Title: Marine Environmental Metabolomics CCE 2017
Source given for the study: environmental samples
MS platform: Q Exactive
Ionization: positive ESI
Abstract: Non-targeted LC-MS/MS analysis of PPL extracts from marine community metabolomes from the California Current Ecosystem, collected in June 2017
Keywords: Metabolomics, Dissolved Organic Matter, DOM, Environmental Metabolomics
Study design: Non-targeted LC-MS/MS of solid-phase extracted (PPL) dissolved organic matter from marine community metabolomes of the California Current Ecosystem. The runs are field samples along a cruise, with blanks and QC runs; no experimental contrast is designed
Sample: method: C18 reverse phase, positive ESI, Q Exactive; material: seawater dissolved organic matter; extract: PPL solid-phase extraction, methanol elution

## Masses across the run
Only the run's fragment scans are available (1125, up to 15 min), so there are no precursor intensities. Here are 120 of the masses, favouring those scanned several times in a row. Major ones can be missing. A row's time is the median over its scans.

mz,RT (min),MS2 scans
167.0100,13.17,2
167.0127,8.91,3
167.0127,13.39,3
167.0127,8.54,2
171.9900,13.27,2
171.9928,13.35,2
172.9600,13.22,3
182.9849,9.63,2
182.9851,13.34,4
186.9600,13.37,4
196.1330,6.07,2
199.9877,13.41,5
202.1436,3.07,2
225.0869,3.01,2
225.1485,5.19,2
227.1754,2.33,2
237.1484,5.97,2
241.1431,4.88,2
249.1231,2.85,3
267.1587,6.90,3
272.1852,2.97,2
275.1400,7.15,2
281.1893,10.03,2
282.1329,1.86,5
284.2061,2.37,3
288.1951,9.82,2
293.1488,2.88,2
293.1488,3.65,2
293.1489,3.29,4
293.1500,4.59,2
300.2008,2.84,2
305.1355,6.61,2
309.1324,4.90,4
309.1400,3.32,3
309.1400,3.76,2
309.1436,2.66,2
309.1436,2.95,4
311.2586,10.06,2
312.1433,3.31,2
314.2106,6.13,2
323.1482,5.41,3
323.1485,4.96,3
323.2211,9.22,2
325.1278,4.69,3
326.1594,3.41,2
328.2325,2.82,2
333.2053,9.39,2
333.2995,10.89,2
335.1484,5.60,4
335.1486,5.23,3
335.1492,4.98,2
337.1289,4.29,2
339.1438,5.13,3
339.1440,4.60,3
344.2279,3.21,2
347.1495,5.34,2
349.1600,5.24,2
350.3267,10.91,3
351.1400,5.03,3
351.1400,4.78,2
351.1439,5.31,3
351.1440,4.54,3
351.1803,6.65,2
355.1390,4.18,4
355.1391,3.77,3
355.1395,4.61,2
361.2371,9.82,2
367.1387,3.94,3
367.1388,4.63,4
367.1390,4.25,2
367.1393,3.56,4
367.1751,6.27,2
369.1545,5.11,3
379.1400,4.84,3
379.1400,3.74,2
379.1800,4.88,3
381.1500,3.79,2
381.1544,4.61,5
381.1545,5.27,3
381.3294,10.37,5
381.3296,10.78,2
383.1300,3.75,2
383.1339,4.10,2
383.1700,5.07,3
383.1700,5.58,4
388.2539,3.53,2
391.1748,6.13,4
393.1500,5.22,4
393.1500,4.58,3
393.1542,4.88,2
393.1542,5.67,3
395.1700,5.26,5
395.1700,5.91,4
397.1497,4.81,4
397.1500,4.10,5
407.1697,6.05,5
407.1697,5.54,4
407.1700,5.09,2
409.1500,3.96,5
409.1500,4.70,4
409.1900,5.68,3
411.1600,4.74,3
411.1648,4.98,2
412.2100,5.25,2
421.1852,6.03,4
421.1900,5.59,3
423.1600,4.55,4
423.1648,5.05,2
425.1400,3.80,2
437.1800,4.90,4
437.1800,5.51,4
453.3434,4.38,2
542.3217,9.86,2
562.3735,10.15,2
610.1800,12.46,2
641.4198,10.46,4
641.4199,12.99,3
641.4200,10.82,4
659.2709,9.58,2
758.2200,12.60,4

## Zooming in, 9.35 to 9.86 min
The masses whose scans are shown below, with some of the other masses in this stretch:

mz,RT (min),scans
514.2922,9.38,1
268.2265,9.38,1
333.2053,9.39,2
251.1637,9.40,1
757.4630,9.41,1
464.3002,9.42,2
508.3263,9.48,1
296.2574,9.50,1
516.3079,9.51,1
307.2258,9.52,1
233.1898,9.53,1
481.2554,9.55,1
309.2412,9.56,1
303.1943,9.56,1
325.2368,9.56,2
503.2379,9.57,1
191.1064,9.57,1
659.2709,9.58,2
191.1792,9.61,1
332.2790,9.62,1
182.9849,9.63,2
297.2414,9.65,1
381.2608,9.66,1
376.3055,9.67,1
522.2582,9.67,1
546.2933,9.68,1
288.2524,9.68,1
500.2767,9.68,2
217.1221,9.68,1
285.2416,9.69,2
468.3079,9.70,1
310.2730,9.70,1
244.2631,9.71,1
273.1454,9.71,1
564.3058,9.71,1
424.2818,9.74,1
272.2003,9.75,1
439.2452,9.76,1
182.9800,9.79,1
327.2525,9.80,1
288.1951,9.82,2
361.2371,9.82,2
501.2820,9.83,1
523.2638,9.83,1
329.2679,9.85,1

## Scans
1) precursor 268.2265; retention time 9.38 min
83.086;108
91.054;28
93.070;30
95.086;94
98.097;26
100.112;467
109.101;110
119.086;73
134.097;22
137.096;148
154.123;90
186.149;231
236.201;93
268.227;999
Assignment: Ion formula C16H30NO2+; adduct and structure open.
Assigned peaks:
- 83.086 = C6H11+ (loss of C10H19NO2)
- 91.054 = C7H7+
- 93.070 = C7H9+ (loss of C9H21NO2)
- 95.086 = C7H11+ (loss of C9H19NO2)
- 98.097 = C6H12N+ (loss of C10H18O2)
- 100.112 = C6H14N+ (loss of C10H16O2)
- 109.101 = C8H13+ (loss of C8H17NO2)
- 119.086 = C9H11+
- 134.097 = C9H12N+
- 137.096 = C9H13O+ (loss of C7H17NO)
- 154.123 = C9H16NO+ (loss of C7H14O)
- 186.149 = C10H20NO2+ (loss of C6H10)
- 236.201 = C15H26NO+ (loss of CH4O)
- 268.227 = C16H30NO2+ precursor

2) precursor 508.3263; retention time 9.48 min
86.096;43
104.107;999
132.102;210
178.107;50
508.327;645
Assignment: Likely CCC=CCC=CCC=CCC=CCC=CCC(=O)OCC(O)COC(OCC[N+](C)(C)C)C(=O)[O-] or a close isomer (C28H45NO7, [M+H]+).
Assigned peaks:
- 86.096 = C5H12N+
- 104.107 = C5H14NO+
- 132.102 = C6H14NO2+
- 178.107 = C7H16NO4+
- 508.327 = C28H46NO7+ precursor

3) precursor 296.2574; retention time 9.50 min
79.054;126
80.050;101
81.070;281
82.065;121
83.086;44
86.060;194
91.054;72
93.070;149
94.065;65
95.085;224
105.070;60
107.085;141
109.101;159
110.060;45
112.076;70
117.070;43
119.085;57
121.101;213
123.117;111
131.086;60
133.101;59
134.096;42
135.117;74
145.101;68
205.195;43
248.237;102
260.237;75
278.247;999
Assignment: A weak lead: SPB 18:3;O2, C18H33NO2, [M+H]+.
Assigned peaks:
- 79.054 = C6H7+
- 80.050 = C5H6N+
- 81.070 = C6H9+
- 82.065 = C5H8N+
- 83.086 = C6H11+
- 86.060 = C4H8NO+
- 91.054 = C7H7+
- 93.070 = C7H9+
- 94.065 = C6H8N+
- 95.085 = C7H11+
- 105.070 = C8H9+
- 107.085 = C8H11+ (loss of C10H23NO2)
- 109.101 = C8H13+ (loss of C10H21NO2)
- 110.060 = C6H8NO+ (loss of C12H26O)
- 112.076 = C6H10NO+ (loss of C12H24O)
- 117.070 = C9H9+
- 119.085 = C9H11+
- 121.101 = C9H13+ (loss of C9H21NO2)
- 123.117 = C9H15+ (loss of C9H19NO2)
- 131.086 = C10H11+
- 133.101 = C10H13+
- 134.096 = C9H12N+
- 135.117 = C10H15+ (loss of C8H19NO2)
- 145.101 = C11H13+
- 205.195 = C15H25+ (loss of C3H9NO2)
- 248.237 = C17H30N+ (loss of CH4O2)
- 260.237 = C18H30N+ (loss of 2 H2O)
- 278.247 = C18H32NO+ (loss of H2O)

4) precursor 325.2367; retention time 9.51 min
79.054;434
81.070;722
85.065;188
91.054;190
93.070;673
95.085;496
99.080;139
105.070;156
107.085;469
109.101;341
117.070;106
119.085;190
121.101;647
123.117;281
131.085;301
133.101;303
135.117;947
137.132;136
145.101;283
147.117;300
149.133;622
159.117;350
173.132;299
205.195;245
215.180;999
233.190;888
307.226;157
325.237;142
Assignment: Probably MG 16:3, C19H32O4, as [M+H]+.
Assigned peaks:
- 79.054 = C6H7+
- 81.070 = C6H9+
- 85.065 = C5H9O+
- 91.054 = C7H7+
- 93.070 = C7H9+
- 95.085 = C7H11+
- 99.080 = C6H11O+
- 105.070 = C8H9+
- 107.085 = C8H11+
- 109.101 = C8H13+
- 117.070 = C9H9+
- 119.085 = C9H11+
- 121.101 = C9H13+
- 123.117 = C9H15+
- 131.085 = C10H11+
- 133.101 = C10H13+ (loss of C9H20O4)
- 135.117 = C10H15+ (loss of C9H18O4)
- 137.132 = C10H17+ (loss of C9H16O4)
- 145.101 = C11H13+
- 147.117 = C11H15+ (loss of C8H18O4)
- 149.133 = C11H17+ (loss of C8H16O4)
- 159.117 = C12H15+
- 173.132 = C13H17+
- 205.195 = C15H25+ (loss of C4H8O4)
- 215.180 = C16H23+
- 233.190 = C16H25O+ (loss of C3H8O3)
- 307.226 = C19H31O3+ (loss of H2O)
- 325.237 = C19H33O4+ precursor

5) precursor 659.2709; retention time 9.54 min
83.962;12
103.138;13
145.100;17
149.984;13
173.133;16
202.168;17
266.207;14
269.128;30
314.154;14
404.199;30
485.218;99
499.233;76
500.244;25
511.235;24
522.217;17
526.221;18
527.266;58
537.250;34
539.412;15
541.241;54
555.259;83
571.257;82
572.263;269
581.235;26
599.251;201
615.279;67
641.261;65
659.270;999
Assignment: Ion formula probably C35H39N4O9+.
Assigned peaks:
- 145.100 = C11H13+
- 173.133 = C13H17+
- 269.128 = C16H17N2O2+
- 314.154 = C22H20NO+
- 500.244 = C31H34NO5+ (loss of C4H5N3O4)
- 511.235 = C30H31N4O4+ (loss of C5H8O5)
- 541.241 = C28H35N3O8+•
- 641.261 = C35H37N4O8+ (loss of H2O)
- 659.270 = C35H39N4O9+ precursor

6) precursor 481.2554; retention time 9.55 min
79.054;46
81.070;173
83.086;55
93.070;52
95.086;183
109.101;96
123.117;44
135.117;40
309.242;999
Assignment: [M+H]+ of LPG 16:2, C22H41O9P.
Assigned peaks:
- 79.054 = C6H7+
- 81.070 = C6H9+
- 83.086 = C6H11+
- 93.070 = C7H9+
- 95.086 = C7H11+
- 109.101 = C8H13+
- 123.117 = C9H15+
- 135.117 = C10H15+
- 309.242 = C19H33O3+ (loss of C3H9O6P)

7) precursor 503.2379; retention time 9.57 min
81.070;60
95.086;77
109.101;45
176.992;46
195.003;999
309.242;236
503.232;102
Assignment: Appears at about the same time as scan 6, and the two masses fit one molecule, C22H41O9P, as [M+H]+ there and [M+Na]+ here. Probably LPG 16:2, C22H41O9P, as [M+Na]+.
Assigned peaks:
- 81.070 = C6H9+
- 95.086 = C7H11+
- 109.101 = C8H13+
- 176.992 = C3H7NaO5P+
- 195.003 = C3H9NaO6P+
- 309.242 = C19H33O3+ (loss of C3H8NaO6P)

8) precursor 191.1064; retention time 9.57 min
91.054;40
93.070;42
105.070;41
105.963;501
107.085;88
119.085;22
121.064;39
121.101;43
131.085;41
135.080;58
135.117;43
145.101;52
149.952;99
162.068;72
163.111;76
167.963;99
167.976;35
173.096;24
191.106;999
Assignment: Ion formula probably C12H15O2+.

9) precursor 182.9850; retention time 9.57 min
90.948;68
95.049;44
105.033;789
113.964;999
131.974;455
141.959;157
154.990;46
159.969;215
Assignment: Likely inorganic or metal-containing ion.

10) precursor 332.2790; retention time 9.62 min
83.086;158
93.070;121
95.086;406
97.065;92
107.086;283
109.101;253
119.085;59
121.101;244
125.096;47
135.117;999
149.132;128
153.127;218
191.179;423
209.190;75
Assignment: C18H38NO4+; most likely C18H34O4 as [M+NH4]+. No structure assigned.
Assigned peaks:
- 83.086 = C6H11+
- 93.070 = C7H9+
- 95.086 = C7H11+
- 97.065 = C6H9O+
- 107.086 = C8H11+
- 109.101 = C8H13+
- 119.085 = C9H11+
- 121.101 = C9H13+
- 125.096 = C8H13O+
- 135.117 = C10H15+
- 149.132 = C11H17+
- 153.127 = C10H17O+
Candidates for C18H34O4 [M+NH4]+, with the chance of each:
- 0.29 CC(C)CC(C)(C#CC(C)(CC(C)C)OCCO)OCCO
- 0.71 something else

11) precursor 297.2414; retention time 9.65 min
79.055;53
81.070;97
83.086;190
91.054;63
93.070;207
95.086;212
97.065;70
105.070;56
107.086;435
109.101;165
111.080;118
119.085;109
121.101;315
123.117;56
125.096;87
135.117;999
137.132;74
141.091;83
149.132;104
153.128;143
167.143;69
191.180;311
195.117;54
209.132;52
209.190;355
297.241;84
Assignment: Comes out with scan 10, and the two masses fit one molecule, C18H34O4, as [M+NH4]+ there and [M+H-H2O]+ here. So this ion is probably C18H33O3+.
Assigned peaks:
- 79.055 = C6H7+
- 81.070 = C6H9+
- 83.086 = C6H11+
- 91.054 = C7H7+
- 93.070 = C7H9+
- 95.086 = C7H11+
- 97.065 = C6H9O+
- 105.070 = C8H9+
- 107.086 = C8H11+ (loss of C10H22O3)
- 109.101 = C8H13+ (loss of C10H20O3)
- 111.080 = C7H11O+ (loss of C11H22O2)
- 119.085 = C9H11+
- 121.101 = C9H13+ (loss of C9H20O3)
- 123.117 = C9H15+ (loss of C9H18O3)
- 125.096 = C8H13O+ (loss of C10H20O2)
- 135.117 = C10H15+ (loss of C8H18O3)
- 137.132 = C10H17+ (loss of C8H16O3)
- 141.091 = C8H13O2+ (loss of C10H20O)
- 149.132 = C11H17+ (loss of C7H16O3)
- 153.128 = C10H17O+ (loss of C8H16O2)
- 167.143 = C11H19O+ (loss of C7H14O2)
- 191.180 = C14H23+ (loss of C4H10O3)
- 209.190 = C14H25O+ (loss of C4H8O2)
- 297.241 = C18H33O3+ precursor

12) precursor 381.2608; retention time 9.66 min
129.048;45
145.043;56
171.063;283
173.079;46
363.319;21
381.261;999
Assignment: Ion formula probably C20H38NaO5+. A better scan would help confirm this.
Assigned peaks:
- 171.063 = C6H12NaO4+
- 173.079 = C6H14NaO4+
- 381.261 = C20H38NaO5+ precursor

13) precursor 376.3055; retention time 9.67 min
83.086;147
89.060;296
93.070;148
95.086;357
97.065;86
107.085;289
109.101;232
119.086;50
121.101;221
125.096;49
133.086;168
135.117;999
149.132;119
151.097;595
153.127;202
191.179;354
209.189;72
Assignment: C20H42NO5+; most likely C20H38O5 as [M+NH4]+. No structure assigned.
Assigned peaks:
- 83.086 = C6H11+
- 93.070 = C7H9+
- 95.086 = C7H11+
- 97.065 = C6H9O+
- 107.085 = C8H11+
- 109.101 = C8H13+
- 119.086 = C9H11+
- 121.101 = C9H13+
- 125.096 = C8H13O+
- 135.117 = C10H15+
- 149.132 = C11H17+
- 151.097 = C6H15O4+
- 153.127 = C10H17O+
- 191.179 = C14H23+

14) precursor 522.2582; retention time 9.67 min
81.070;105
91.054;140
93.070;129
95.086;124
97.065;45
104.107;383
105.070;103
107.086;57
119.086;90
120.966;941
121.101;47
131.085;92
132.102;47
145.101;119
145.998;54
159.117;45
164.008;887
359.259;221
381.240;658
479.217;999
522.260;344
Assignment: Probably LPE 20:5, C25H42NO7P, as [M+Na]+.
Assigned peaks:
- 81.070 = C6H9+
- 91.054 = C7H7+
- 93.070 = C7H9+
- 95.086 = C7H11+
- 97.065 = C6H9O+
- 104.107 = C5H14NO+
- 105.070 = C8H9+
- 107.086 = C8H11+
- 119.086 = C9H11+
- 121.101 = C9H13+
- 131.085 = C10H11+
- 132.102 = C6H14NO2+
- 145.101 = C11H13+
- 145.998 = C2H6NNaO3P+
- 159.117 = C12H15+
- 164.008 = C2H8NNaO4P+
- 359.259 = C23H35O3+ (loss of C2H7NNaO4P)
- 381.240 = C23H34NaO3+ (loss of C2H8NO4P)
- 479.217 = C23H37NaO7P+ (loss of C2H5N)
- 522.260 = C25H42NNaO7P+ precursor

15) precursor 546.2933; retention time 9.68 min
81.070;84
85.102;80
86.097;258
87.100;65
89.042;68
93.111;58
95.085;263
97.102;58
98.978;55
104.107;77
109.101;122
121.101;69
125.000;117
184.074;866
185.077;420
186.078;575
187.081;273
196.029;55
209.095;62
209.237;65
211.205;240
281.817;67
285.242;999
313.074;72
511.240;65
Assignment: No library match. Candidate ion formulas, none certain: C30H41N3NaO5+ 0.08. By mass alone: 121.101 C9H13+, 109.101 C8H13+, 104.107 C5H14NO+, 95.085 C7H11+, 86.097 C5H12N+, 85.102 C6H13+, 81.070 C6H9+.

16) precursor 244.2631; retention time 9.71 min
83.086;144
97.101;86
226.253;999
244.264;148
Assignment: A weak lead: SPB 15:0;O, C15H33NO, [M+H]+.
Assigned peaks:
- 83.086 = C6H11+
- 97.101 = C7H13+
- 226.253 = C15H32N+ (loss of H2O)
- 244.264 = C15H34NO+ precursor

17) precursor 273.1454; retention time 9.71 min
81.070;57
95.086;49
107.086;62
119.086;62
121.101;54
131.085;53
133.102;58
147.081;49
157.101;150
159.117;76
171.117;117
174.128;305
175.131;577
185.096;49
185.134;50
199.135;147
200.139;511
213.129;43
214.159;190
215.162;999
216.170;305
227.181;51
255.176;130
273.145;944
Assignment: Ion formula probably C15H22NaO3+. A better scan would help confirm this.

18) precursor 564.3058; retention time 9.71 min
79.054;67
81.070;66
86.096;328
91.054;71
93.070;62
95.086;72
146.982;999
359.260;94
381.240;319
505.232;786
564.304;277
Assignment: Probably LPC 20:5, C28H48NO7P, as [M+Na]+.
Assigned peaks:
- 79.054 = C6H7+
- 81.070 = C6H9+
- 86.096 = C5H12N+
- 91.054 = C7H7+
- 93.070 = C7H9+
- 95.086 = C7H11+
- 146.982 = C2H5NaO4P+
- 505.232 = C25H39NaO7P+ (loss of C3H9N)
- 564.304 = C28H48NNaO7P+ precursor

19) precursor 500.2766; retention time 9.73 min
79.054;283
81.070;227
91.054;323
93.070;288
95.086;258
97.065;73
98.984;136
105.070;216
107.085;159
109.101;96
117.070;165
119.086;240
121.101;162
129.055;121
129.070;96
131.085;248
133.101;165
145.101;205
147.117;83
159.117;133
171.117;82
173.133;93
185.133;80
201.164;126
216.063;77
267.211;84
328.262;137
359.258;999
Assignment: Elutes with scan 14, and the two masses fit one molecule, C25H42NO7P, as [M+Na]+ there and [M+H]+ here. lysophosphatidylethanolamine; LPE 20:5; C25H42NO7P; [M+H]+.
Assigned peaks:
- 79.054 = C6H7+
- 81.070 = C6H9+
- 91.054 = C7H7+
- 93.070 = C7H9+
- 95.086 = C7H11+
- 97.065 = C6H9O+
- 98.984 = H4O4P+
- 105.070 = C8H9+
- 107.085 = C8H11+
- 109.101 = C8H13+
- 117.070 = C9H9+
- 119.086 = C9H11+
- 121.101 = C9H13+
- 129.055 = C6H9O3+
- 129.070 = C10H9+
- 131.085 = C10H11+
- 133.101 = C10H13+
- 145.101 = C11H13+
- 147.117 = C11H15+
- 159.117 = C12H15+
- 171.117 = C13H15+
- 173.133 = C13H17+
- 185.133 = C14H17+
- 201.164 = C15H21+
- 216.063 = C5H15NO6P+
- 267.211 = C20H27+
- 359.258 = C23H35O3+ (loss of C2H8NO4P)

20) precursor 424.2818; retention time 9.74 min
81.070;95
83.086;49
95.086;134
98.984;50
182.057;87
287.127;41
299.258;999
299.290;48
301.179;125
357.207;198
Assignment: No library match. Candidate ion formulas, none certain: C20H43NO6P+ 0.56. Top candidate: [M+H]+ of C20H42NO6P. Under C20H43NO6P+: assigned ions: 299.258 C18H35O3+, 182.057 C5H13NO4P+, 98.984 H4O4P+, 95.086 C7H11+, 83.086 C6H11+, 81.070 C6H9+.

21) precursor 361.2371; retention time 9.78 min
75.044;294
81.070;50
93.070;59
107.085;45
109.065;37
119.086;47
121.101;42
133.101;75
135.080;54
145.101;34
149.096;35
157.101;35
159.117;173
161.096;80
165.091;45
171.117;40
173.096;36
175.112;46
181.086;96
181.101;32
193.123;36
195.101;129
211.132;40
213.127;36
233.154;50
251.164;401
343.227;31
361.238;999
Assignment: Ion formula C22H33O4+; adduct and structure open.
Assigned peaks:
- 75.044 = C3H7O2+
- 81.070 = C6H9+
- 93.070 = C7H9+
- 107.085 = C8H11+
- 109.065 = C7H9O+
- 119.086 = C9H11+
- 121.101 = C9H13+
- 133.101 = C10H13+
- 135.080 = C9H11O+
- 145.101 = C11H13+
- 149.096 = C10H13O+
- 157.101 = C12H13+
- 159.117 = C12H15+
- 161.096 = C11H13O+
- 165.091 = C10H13O2+ (loss of C12H20O2)
- 171.117 = C13H15+ (loss of C9H18O4)
- 173.096 = C12H13O+ (loss of C10H20O3)
- 175.112 = C12H15O+ (loss of C10H18O3)
- 181.086 = C10H13O3+ (loss of C12H20O)
- 181.101 = C14H13+
- 193.123 = C12H17O2+ (loss of C10H16O2)
- 195.101 = C11H15O3+ (loss of C11H18O)
- 211.132 = C12H19O3+ (loss of C10H14O)
- 213.127 = C15H17O+ (loss of C7H16O3)
- 233.154 = C15H21O2+ (loss of C7H12O2)
- 251.164 = C15H23O3+ (loss of C7H10O)
- 343.227 = C22H31O3+ (loss of H2O)
- 361.238 = C22H33O4+ precursor

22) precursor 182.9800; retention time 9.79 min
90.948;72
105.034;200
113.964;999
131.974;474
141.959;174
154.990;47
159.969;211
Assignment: Likely inorganic or metal-containing ion.

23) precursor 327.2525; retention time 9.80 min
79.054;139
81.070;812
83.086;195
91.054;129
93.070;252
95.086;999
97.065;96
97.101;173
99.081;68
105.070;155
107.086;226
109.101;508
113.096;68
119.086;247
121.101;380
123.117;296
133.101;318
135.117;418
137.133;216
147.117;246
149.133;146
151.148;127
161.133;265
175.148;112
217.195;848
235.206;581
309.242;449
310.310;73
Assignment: A weak lead: MG 16:2, C19H34O4, [M+H]+.
Assigned peaks:
- 79.054 = C6H7+
- 81.070 = C6H9+
- 83.086 = C6H11+
- 91.054 = C7H7+
- 93.070 = C7H9+
- 95.086 = C7H11+
- 97.065 = C6H9O+
- 97.101 = C7H13+
- 99.081 = C6H11O+
- 105.070 = C8H9+
- 107.086 = C8H11+
- 109.101 = C8H13+
- 113.096 = C7H13O+
- 119.086 = C9H11+
- 121.101 = C9H13+
- 123.117 = C9H15+
- 133.101 = C10H13+
- 135.117 = C10H15+ (loss of C9H20O4)
- 137.133 = C10H17+ (loss of C9H18O4)
- 147.117 = C11H15+
- 149.133 = C11H17+ (loss of C8H18O4)
- 151.148 = C11H19+ (loss of C8H16O4)
- 161.133 = C12H17+
- 175.148 = C13H19+
- 217.195 = C16H25+
- 235.206 = C16H27O+ (loss of C3H8O3)
- 309.242 = C19H33O3+ (loss of H2O)

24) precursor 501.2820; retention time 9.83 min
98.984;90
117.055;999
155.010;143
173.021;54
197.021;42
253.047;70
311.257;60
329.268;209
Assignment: A weak lead: LPG 16:0;O, C22H45O10P, [M+H]+.
Assigned peaks:
- 98.984 = H4O4P+
- 117.055 = C5H9O3+
- 155.010 = C3H8O5P+
- 173.021 = C3H10O6P+
- 197.021 = C5H10O6P+
- 253.047 = C8H14O7P+
- 311.257 = C19H35O3+
- 329.268 = C19H37O4+ (loss of C3H9O6P)

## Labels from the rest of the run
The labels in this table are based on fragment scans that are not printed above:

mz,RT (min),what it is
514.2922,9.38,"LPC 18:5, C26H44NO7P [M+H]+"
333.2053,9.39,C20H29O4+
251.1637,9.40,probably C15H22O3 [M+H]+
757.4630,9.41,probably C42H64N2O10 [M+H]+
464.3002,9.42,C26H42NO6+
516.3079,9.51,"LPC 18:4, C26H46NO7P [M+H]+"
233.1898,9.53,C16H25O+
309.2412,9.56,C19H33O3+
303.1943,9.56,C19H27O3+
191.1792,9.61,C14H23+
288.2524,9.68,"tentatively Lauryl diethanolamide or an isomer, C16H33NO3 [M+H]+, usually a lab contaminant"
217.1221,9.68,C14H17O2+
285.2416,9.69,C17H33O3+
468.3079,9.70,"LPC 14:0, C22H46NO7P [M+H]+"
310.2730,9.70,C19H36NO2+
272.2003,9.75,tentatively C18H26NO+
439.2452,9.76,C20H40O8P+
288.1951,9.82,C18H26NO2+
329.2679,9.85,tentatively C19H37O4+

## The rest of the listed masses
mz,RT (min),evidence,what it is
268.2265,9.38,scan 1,C16H30NO2+
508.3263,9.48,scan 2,"likely CCC=CCC=CCC=CCC=CCC=CCC(=O)OCC(O)COC(OCC[N+](C)(C)C)C(=O)[O-] or an isomer, C28H45NO7 [M+H]+"
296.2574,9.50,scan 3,"tentatively SPB 18:3;O2, C18H33NO2 [M+H]+"
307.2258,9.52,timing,probably [M+H-H2O]+ of the molecule that gives 325.2368 (likely MG 16:3)
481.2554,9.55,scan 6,"LPG 16:2, C22H41O9P [M+H]+"
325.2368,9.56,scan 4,"likely MG 16:3, C19H32O4 [M+H]+"
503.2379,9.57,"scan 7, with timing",probably [M+Na]+ of the molecule that gives 481.2554 (LPG 16:2)
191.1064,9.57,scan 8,tentatively C12H15O2+
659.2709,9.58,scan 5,tentatively C35H39N4O9+
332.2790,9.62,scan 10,probably C18H34O4 [M+NH4]+
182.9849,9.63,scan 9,probably an inorganic or metal-containing ion
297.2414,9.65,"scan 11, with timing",probably [M+H-H2O]+ of the molecule that gives 332.2790 (C18H34O4)
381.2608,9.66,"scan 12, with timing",probably [M+Na]+ of the molecule that gives 376.3055 (C20H38O5)
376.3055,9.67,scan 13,probably C20H38O5 [M+NH4]+
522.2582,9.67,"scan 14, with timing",probably [M+Na]+ of the molecule that gives 500.2767 (LPE 20:5)
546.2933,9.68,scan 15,unassigned
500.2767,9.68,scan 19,"LPE 20:5, C25H42NO7P [M+H]+"
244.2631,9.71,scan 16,"tentatively SPB 15:0;O, C15H33NO [M+H]+"
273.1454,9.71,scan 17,tentatively C15H22NaO3+
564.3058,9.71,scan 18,"likely LPC 20:5, C28H48NO7P [M+Na]+"
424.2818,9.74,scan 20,unassigned
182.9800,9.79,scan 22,probably an inorganic or metal-containing ion
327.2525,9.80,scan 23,"tentatively MG 16:2, C19H34O4 [M+H]+"
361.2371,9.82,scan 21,C22H33O4+
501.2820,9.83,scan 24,"tentatively LPG 16:0;O, C22H45O10P [M+H]+"
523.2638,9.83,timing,probably [M+Na]+ of the molecule that gives 501.2820 (tentatively LPG 16:0;O)

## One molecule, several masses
- At 9.55 min, 2 masses probably come from one molecule, LPG 16:2 (C22H41O9P): 481.2554 [M+H]+ and 503.2379 [M+Na]+.
- At 9.56 min, 2 masses probably come from one molecule, likely MG 16:3 (C19H32O4): 325.2368 [M+H]+ and 307.2258 [M+H-H2O]+.
- At 9.62 min, 2 masses probably come from one molecule, C18H34O4: 332.2790 [M+NH4]+ and 297.2414 [M+H-H2O]+.
- At 9.67 min, 2 masses probably come from one molecule, C20H38O5: 376.3055 [M+NH4]+ and 381.2608 [M+Na]+.
- At 9.68 min, 2 masses probably come from one molecule, LPE 20:5 (C25H42NO7P): 500.2767 [M+H]+ and 522.2582 [M+Na]+.
- At 9.83 min, 2 masses probably come from one molecule, tentatively LPG 16:0;O (C22H45O10P): 501.2820 [M+H]+ and 523.2638 [M+Na]+.